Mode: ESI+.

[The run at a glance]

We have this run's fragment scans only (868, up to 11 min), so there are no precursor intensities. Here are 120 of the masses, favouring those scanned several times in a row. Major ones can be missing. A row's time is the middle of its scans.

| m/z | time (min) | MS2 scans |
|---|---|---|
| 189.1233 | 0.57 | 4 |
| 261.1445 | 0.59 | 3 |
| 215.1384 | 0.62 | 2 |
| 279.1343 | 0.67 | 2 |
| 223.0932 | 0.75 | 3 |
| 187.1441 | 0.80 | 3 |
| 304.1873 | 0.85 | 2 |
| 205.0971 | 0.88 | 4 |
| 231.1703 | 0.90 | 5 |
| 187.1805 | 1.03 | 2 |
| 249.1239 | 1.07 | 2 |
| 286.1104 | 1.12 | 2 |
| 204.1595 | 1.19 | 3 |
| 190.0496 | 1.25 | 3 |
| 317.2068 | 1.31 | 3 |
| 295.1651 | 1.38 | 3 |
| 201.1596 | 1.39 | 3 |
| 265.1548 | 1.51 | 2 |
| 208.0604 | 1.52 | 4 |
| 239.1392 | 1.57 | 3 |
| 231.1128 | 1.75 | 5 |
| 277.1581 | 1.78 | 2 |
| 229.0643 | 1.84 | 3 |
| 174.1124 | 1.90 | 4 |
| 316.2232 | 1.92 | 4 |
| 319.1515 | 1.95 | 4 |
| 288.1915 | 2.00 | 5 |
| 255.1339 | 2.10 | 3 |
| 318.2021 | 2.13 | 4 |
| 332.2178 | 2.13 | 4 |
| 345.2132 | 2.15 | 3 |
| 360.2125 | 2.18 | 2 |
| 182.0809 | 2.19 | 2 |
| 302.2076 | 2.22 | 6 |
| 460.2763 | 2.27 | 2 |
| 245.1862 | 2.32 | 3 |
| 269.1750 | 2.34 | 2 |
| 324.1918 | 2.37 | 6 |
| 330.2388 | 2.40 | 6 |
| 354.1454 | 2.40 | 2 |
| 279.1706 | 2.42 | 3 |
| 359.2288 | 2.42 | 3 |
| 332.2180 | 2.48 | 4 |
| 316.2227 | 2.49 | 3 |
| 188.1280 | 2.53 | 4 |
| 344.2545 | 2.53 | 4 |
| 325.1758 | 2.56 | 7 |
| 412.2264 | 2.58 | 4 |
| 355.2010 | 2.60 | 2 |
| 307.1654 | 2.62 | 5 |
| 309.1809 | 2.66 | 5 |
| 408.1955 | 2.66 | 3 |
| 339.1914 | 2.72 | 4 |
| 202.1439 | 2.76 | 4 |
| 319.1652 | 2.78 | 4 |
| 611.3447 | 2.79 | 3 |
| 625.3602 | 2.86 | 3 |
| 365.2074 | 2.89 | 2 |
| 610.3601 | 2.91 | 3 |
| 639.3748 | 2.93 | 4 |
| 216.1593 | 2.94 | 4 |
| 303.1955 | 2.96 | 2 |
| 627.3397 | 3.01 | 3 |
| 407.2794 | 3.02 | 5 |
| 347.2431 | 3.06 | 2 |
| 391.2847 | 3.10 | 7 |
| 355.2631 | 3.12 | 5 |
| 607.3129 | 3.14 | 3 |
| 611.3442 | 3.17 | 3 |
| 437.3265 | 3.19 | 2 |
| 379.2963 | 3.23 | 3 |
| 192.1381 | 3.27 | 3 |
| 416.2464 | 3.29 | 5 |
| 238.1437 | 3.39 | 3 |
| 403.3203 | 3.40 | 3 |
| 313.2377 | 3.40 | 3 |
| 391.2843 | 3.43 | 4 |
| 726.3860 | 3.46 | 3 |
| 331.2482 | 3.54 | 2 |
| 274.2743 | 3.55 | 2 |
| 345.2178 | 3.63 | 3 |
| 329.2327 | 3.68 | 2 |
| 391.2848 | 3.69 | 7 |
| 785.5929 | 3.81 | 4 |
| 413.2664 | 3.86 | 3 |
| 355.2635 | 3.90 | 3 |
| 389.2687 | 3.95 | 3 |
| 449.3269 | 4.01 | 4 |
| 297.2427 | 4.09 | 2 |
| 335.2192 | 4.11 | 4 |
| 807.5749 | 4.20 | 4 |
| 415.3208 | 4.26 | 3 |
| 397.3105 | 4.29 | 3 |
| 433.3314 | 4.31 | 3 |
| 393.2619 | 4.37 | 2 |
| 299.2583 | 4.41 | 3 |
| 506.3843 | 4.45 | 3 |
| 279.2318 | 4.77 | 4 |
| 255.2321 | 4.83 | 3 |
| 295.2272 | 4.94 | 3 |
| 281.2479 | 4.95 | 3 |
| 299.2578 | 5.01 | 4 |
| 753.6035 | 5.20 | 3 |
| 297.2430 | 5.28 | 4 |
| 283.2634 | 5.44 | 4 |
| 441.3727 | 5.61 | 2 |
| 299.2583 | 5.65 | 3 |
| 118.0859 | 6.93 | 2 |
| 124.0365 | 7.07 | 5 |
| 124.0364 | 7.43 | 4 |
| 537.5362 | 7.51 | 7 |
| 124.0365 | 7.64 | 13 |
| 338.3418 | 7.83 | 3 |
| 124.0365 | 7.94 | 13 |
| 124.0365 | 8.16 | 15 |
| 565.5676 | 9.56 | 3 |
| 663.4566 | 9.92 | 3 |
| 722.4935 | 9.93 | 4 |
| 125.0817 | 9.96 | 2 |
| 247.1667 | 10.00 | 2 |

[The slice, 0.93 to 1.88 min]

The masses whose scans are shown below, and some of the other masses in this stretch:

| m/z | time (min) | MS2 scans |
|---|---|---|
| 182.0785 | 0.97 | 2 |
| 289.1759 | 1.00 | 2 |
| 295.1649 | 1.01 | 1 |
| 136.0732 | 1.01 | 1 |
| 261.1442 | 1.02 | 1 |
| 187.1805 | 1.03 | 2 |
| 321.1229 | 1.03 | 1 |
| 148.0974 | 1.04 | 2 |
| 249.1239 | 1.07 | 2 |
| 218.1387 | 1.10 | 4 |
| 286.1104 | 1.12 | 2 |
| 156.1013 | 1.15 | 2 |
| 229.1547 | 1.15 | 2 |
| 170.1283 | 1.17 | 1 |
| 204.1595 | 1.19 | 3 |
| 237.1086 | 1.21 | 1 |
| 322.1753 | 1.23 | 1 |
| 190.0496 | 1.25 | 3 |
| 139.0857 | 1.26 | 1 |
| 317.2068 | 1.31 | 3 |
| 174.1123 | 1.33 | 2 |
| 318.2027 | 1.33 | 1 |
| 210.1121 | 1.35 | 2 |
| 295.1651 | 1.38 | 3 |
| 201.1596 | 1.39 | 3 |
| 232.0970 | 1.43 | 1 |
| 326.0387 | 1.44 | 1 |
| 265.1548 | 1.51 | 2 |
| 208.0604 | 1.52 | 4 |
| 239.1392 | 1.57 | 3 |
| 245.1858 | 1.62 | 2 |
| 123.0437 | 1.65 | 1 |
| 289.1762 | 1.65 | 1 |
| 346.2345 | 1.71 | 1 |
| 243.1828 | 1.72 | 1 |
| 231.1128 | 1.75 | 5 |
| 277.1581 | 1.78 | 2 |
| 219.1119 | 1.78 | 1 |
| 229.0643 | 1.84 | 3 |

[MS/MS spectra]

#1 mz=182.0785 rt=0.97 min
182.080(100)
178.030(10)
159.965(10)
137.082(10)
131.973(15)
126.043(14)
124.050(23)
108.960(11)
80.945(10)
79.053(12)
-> Tentative composition C7H13NNaO3+. Another ion of the same compound would help confirm this.

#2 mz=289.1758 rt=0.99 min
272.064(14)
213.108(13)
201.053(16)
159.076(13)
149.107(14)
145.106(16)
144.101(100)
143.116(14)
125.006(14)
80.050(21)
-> Tentative composition C13H25N2O5+.

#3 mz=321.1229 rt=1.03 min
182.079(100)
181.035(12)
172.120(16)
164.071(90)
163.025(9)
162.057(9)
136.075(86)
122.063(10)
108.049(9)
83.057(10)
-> Formula: undetermined. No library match.

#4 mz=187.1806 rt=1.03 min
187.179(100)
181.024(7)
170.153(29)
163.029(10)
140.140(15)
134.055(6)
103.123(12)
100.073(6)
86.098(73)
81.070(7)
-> C10H23N2O+; most likely C10H22N2O as [M+H]+. No structure assigned.

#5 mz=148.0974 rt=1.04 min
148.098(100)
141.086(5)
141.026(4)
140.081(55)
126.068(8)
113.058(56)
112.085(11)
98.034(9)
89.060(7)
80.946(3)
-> By mass alone: 89.060 C4H9O2+. Formula: undetermined. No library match.

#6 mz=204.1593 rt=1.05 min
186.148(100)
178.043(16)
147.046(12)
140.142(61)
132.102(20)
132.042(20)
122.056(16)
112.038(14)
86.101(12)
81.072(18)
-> Composition C10H22NO3+; not identified further.

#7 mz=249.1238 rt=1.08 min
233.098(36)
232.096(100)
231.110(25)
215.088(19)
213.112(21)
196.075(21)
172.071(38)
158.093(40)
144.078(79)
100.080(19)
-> Tentative composition C13H17N2O3+.

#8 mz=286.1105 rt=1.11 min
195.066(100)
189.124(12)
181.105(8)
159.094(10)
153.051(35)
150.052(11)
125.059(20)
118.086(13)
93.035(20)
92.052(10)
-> Tentative composition C13H20NO4S+.
Peak assignments:
  195.066 C10H11O4+
  181.105 C11H17S+
  118.086 C5H12NO2+
  92.052 C3H10NS+

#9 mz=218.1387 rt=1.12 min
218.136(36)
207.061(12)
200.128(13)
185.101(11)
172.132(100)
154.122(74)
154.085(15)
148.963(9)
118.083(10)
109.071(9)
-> Composition C10H20NO4+; not identified further.

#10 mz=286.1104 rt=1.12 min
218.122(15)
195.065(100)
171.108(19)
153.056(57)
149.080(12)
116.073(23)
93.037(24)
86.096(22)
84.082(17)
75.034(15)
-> By mass alone: 86.096 C5H12N+. Commonly read as 86.096 (leucine or isoleucine immonium), though other structures fit. Formula: undetermined. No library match.

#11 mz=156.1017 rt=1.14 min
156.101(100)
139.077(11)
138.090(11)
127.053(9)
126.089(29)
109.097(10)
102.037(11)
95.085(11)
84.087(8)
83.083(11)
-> Tentative composition C8H14NO2+.

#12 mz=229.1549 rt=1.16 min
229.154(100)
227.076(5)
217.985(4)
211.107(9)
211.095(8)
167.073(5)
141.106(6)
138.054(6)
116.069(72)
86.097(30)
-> Tentative composition C11H21N2O3+.

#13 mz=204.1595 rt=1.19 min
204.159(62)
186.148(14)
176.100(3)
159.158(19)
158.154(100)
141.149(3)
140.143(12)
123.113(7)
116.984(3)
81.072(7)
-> Composition C10H22NO3+; not identified further. This scan alone may not settle the call.
Peak assignments:
  204.159 C10H22NO3+ precursor
  186.148 C10H20NO2+
  158.154 C9H20NO+
  140.143 C9H18N+

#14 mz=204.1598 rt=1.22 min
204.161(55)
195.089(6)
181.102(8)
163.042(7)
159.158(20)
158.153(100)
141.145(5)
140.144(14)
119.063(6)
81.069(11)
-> Mass differences fit CH2O2 to 158.153, CH2O2 + H2O to 140.144. By mass alone: 140.144 C9H18N+. Candidate ion formulas, none certain: C10H22NO3+ 0.45. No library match.

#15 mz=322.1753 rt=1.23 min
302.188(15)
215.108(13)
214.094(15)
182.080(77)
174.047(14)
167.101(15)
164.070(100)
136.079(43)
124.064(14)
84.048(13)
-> Formula: undetermined. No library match.

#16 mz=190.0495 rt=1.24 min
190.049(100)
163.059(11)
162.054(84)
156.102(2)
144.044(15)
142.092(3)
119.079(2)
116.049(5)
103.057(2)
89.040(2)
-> [M+H]+ of C10H7NO3; best candidate, uncertain: Kynurenic acid, O=C(O)c1cc(=O)c2ccccc2[nH]1. This scan alone may not settle the call.
Structure candidates for C10H7NO3 [M+H]+, most likely first:
  Kynurenic acid, O=C(O)c1cc(=O)c2ccccc2[nH]1 0.60
  8-hydroxy-2-quinolinecarboxylic acid, O=C(O)c1ccc2cccc(O)c2n1 0.04
  none of these 0.36
Peak assignments:
  190.049 C10H8NO3+ precursor
  162.054 C9H8NO2+
  144.044 C9H6NO+
  116.049 C8H6N+

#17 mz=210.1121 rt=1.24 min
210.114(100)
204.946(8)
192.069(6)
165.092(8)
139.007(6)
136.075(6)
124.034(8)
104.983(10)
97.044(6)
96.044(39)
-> C11H16NO3+; most likely C11H15NO3 as [M+H]+. No structure assigned.

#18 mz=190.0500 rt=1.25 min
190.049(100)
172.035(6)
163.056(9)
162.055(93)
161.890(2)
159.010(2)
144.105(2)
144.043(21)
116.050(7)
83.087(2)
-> C10H8NO3+; most likely C10H7NO3 as [M+H]+. No structure assigned. This scan alone may not settle the call.
Structure candidates for C10H7NO3 [M+H]+, most likely first:
  Kynurenic acid, O=C(O)c1cc(=O)c2ccccc2[nH]1 0.11
  8-hydroxy-2-quinolinecarboxylic acid, O=C(O)c1ccc2cccc(O)c2n1 0.04
  none of these 0.85
Peak assignments:
  190.049 C10H8NO3+ precursor
  162.055 C9H8NO2+
  116.050 C8H6N+

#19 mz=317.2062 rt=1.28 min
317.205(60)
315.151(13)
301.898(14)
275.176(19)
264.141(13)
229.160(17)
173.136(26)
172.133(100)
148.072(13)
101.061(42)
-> By mass alone: 172.133 C9H18NO2+. Formula: undetermined. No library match.

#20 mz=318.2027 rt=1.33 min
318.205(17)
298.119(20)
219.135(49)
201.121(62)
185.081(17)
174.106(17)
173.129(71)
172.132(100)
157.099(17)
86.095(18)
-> By mass alone: 173.129 C8H17N2O2+. Formula: undetermined. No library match.

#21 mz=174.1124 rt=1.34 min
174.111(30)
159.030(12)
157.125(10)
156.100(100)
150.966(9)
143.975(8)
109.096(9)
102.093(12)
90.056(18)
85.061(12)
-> Composition C8H16NO3+; not identified further.

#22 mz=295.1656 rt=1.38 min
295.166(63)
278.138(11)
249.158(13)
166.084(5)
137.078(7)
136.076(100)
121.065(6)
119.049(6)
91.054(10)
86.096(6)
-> [M+H]+ of C15H22N2O4; probably H-Tyr-Leu-OH, CC(C)CC(NC(=O)C(N)Cc1ccc(O)cc1)C(=O)O or a near isomer. Class: Carboxylic acids and derivatives.
Structure candidates for C15H22N2O4 [M+H]+, most likely first:
  H-Tyr-Leu-OH, CC(C)CC(NC(=O)C(N)Cc1ccc(O)cc1)C(=O)O 0.19
  H-Tyr-Ile-OH, CCC(C)C(NC(=O)C(N)Cc1ccc(O)cc1)C(=O)O 0.09
  none of these 0.72
Peak assignments:
  295.166 C15H23N2O4+ precursor
  278.138 C15H20NO4+
  136.076 C8H10NO+
  121.065 C8H9O+
  119.049 C8H7O+
  91.054 C7H7+
  86.096 C5H12N+

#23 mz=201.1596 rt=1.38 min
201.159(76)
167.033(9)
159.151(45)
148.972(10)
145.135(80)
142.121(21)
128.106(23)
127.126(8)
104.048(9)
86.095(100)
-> Composition C10H21N2O2+; not identified further. This scan alone may not settle the call.

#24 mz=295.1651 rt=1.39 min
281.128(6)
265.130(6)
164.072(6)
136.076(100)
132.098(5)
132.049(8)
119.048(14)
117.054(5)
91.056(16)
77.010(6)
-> C15H23N2O4+; most likely C15H22N2O4 as [M+H]+. No structure assigned. Class: Carboxylic acids and derivatives.
Peak assignments:
  136.076 C8H10NO+
  117.054 C5H9O3+

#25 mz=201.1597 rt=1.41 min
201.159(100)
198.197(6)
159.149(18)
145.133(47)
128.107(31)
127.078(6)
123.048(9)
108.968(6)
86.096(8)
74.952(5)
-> C10H21N2O2+; most likely C10H20N2O2 as [M+H]+. No structure assigned. Class: Carboxylic acids and derivatives.
Structure candidates for C10H20N2O2 [M+H]+, most likely first:
  CCC(=O)NCCCCCNC(C)=O (in silico) 0.13
  N-[4-(propanoylamino)butyl]propanamide, CCC(=O)NCCCCNC(=O)CC 0.06
  none of these 0.81
Peak assignments:
  201.159 C10H21N2O2+ precursor
  159.149 C8H19N2O+
  145.133 C7H17N2O+
  128.107 C7H14NO+
  86.096 C5H12N+

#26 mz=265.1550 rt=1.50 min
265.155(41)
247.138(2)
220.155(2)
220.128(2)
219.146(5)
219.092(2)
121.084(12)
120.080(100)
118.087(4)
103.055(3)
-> C14H21N2O3+; most likely C14H20N2O3 as [M+H]+. No structure assigned. This scan alone may not settle the call.
Structure candidates for C14H20N2O3 [M+H]+, most likely first:
  Phenylalanylvaline, CC(C)C(NC(=O)C(N)Cc1ccccc1)C(=O)O 0.15
  none of these 0.85
Peak assignments:
  265.155 C14H21N2O3+ precursor
  120.080 C8H10N+
  118.087 C5H12NO2+

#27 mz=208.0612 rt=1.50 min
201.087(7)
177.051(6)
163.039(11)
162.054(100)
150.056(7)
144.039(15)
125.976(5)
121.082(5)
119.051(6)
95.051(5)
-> Tentative composition C10H10NO4+. This scan alone may not settle the call.

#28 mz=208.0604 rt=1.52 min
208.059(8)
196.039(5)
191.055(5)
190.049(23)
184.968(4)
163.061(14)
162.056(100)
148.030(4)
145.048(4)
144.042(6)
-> Composition C10H10NO4+; not identified further. This scan alone may not settle the call.

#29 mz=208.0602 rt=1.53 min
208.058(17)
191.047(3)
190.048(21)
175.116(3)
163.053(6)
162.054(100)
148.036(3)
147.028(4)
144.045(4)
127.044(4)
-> C10H10NO4+; most likely C10H9NO4 as [M+H]+. No structure assigned. This scan alone may not settle the call.
Peak assignments:
  162.054 C9H8NO2+
  144.045 C9H6NO+

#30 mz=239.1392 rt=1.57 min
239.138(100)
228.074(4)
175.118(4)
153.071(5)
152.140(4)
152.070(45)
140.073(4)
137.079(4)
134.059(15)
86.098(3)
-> Tentative composition C12H19N2O3+.
Peak assignments:
  239.138 C12H19N2O3+ precursor
  152.070 C8H10NO2+
  134.059 C8H8NO+

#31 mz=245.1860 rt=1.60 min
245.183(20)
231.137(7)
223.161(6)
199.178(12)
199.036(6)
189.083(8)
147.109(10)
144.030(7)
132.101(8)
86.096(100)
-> C12H25N2O3+; most likely C12H24N2O3 as [M+H]+. No structure assigned. Class: Carboxylic acids and derivatives.
Structure candidates for C12H24N2O3 [M+H]+, most likely first:
  H-Leu-Ile-OH, CCC(C)C(NC(=O)C(N)CC(C)C)C(=O)O 0.07
  Leucylleucine, CC(C)CC(N)C(=O)NC(CC(C)C)C(=O)O 0.05
  none of these 0.88
Peak assignments:
  245.183 C12H25N2O3+ precursor
  132.101 C6H14NO2+
  86.096 C5H12N+

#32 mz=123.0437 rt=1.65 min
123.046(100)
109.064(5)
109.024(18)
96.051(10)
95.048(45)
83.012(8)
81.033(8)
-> Mass differences fit CO to 95.048, C2H2O to 81.033. By mass alone: 83.012 C4H3O2+. Formula: undetermined. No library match.

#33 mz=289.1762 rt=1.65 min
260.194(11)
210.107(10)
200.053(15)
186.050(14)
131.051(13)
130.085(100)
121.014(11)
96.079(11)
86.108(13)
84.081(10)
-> By mass alone: 84.081 C5H10N+. Formula: undetermined. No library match.

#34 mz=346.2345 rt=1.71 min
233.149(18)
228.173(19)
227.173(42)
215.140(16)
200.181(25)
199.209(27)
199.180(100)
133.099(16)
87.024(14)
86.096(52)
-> By mass alone: 86.096 C5H12N+. Commonly read as 86.096 (leucine or isoleucine immonium), though other structures fit. Formula: undetermined. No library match.

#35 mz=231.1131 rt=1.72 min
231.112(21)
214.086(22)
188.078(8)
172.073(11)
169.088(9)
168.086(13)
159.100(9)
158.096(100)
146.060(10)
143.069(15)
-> C13H15N2O2+; most likely C13H14N2O2 as [M+H]+. No structure assigned.
Structure candidates for C13H14N2O2 [M+H]+, most likely first:
  Tetrahydroharman-3-carboxylic acid, CC1NC(C(=O)O)Cc2c1[nH]c1ccccc21 0.15
  none of these 0.85
Peak assignments:
  231.112 C13H15N2O2+ precursor
  214.086 C13H12NO2+
  158.096 C11H12N+
  146.060 C9H8NO+

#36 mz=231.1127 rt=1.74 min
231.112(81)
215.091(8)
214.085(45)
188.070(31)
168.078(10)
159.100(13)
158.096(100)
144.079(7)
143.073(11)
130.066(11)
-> Likely Tetrahydroharman-3-carboxylic acid, CC1NC(C(=O)O)Cc2c1[nH]c1ccccc21 (C13H14N2O2, [M+H]+). Class: Harmala alkaloids.
Structure candidates for C13H14N2O2 [M+H]+, most likely first:
  Tetrahydroharman-3-carboxylic acid, CC1NC(C(=O)O)Cc2c1[nH]c1ccccc21 0.73
  none of these 0.27
Peak assignments:
  231.112 C13H15N2O2+ precursor
  188.070 C11H10NO2+
  158.096 C11H12N+
  143.073 C10H9N+•

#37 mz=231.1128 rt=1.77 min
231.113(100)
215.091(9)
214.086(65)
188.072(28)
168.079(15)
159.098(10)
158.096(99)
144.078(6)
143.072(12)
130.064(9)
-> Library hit: Tetrahydroharman-3-carboxylic acid; C13H14N2O2; [M+H]+; c12[nH]c3ccccc3c1CC(C(=O)O)NC2C. (Alkaloids and derivatives > Harmala alkaloids).
Peak assignments:
  231.113 C13H15N2O2+ precursor
  214.086 C13H12NO2+
  158.096 C11H12N+
  143.072 C10H9N+•

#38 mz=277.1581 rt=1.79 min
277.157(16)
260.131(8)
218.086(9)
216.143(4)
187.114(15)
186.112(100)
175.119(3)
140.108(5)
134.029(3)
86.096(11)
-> Candidate ion formulas, none certain: C12H25N2O3S+ 0.67. The first would be C12H24N2O3S as [M+H]+. Under C12H25N2O3S+: fragment formulas: 260.131 C12H22NO3S+, 186.112 C9H16NO3+, 86.096 C5H12N+. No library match.

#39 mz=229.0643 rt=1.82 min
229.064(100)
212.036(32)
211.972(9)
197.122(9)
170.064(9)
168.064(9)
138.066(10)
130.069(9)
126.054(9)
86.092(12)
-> Tentative composition C9H13N2O3S+. The call may need more than this one scan.

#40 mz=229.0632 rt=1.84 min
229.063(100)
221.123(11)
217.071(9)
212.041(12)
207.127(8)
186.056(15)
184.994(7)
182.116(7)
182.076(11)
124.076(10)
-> By mass alone: 124.076 C7H10NO+. Formula: undetermined. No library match.

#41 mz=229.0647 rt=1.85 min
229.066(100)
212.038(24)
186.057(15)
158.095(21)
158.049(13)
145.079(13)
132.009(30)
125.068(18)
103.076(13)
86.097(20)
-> Mass differences fit NH3 to 212.038. By mass alone: 103.076 C5H11O2+, 86.097 C5H12N+. Commonly read as 86.097 (leucine or isoleucine immonium), though other structures fit. Formula: undetermined. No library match.

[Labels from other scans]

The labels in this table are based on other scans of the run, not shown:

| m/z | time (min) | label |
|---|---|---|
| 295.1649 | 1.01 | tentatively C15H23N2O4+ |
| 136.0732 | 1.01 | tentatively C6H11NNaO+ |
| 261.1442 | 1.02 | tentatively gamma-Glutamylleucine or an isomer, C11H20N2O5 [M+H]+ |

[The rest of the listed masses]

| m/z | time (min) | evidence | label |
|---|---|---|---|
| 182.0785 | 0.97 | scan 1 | tentatively C7H13NNaO3+ |
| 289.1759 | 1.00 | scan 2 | tentatively C13H25N2O5+ |
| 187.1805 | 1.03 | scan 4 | probably C10H22N2O [M+H]+ |
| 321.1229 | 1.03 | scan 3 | not assigned |
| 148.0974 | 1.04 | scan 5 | not assigned |
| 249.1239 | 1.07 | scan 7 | tentatively C13H17N2O3+ |
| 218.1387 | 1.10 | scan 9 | probably C10H20NO4+ |
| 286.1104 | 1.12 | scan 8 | tentatively C13H20NO4S+ |
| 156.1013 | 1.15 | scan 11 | tentatively C8H14NO2+ |
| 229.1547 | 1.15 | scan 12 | tentatively C11H21N2O3+ |
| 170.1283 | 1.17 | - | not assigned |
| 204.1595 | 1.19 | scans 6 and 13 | probably C10H22NO3+ |
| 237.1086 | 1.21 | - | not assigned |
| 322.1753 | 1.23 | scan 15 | not assigned |
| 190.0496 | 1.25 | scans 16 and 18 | tentatively Kynurenic acid, C10H7NO3 [M+H]+ |
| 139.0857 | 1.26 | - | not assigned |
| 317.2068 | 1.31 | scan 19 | not assigned |
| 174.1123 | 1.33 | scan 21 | probably C8H16NO3+ |
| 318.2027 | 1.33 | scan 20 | not assigned |
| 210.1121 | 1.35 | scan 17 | probably C11H15NO3 [M+H]+ |
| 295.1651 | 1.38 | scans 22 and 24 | likely H-Tyr-Leu-OH or an isomer, C15H22N2O4 [M+H]+ |
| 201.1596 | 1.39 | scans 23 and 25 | probably C10H20N2O2 [M+H]+ |
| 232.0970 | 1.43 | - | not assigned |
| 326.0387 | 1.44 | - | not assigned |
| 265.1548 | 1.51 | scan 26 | probably C14H20N2O3 [M+H]+ |
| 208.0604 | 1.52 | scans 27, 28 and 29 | probably C10H9NO4 [M+H]+ |
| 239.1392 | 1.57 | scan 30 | tentatively C12H19N2O3+ |
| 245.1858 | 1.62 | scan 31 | probably C12H24N2O3 [M+H]+ |
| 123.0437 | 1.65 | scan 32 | not assigned |
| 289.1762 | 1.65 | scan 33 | not assigned |
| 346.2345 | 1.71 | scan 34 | not assigned |
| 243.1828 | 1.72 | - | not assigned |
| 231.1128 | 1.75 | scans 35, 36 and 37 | likely Tetrahydroharman-3-carboxylic acid, C13H14N2O2 [M+H]+ |
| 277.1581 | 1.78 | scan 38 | not assigned |
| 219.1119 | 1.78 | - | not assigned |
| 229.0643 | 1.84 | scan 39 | tentatively C9H13N2O3S+ |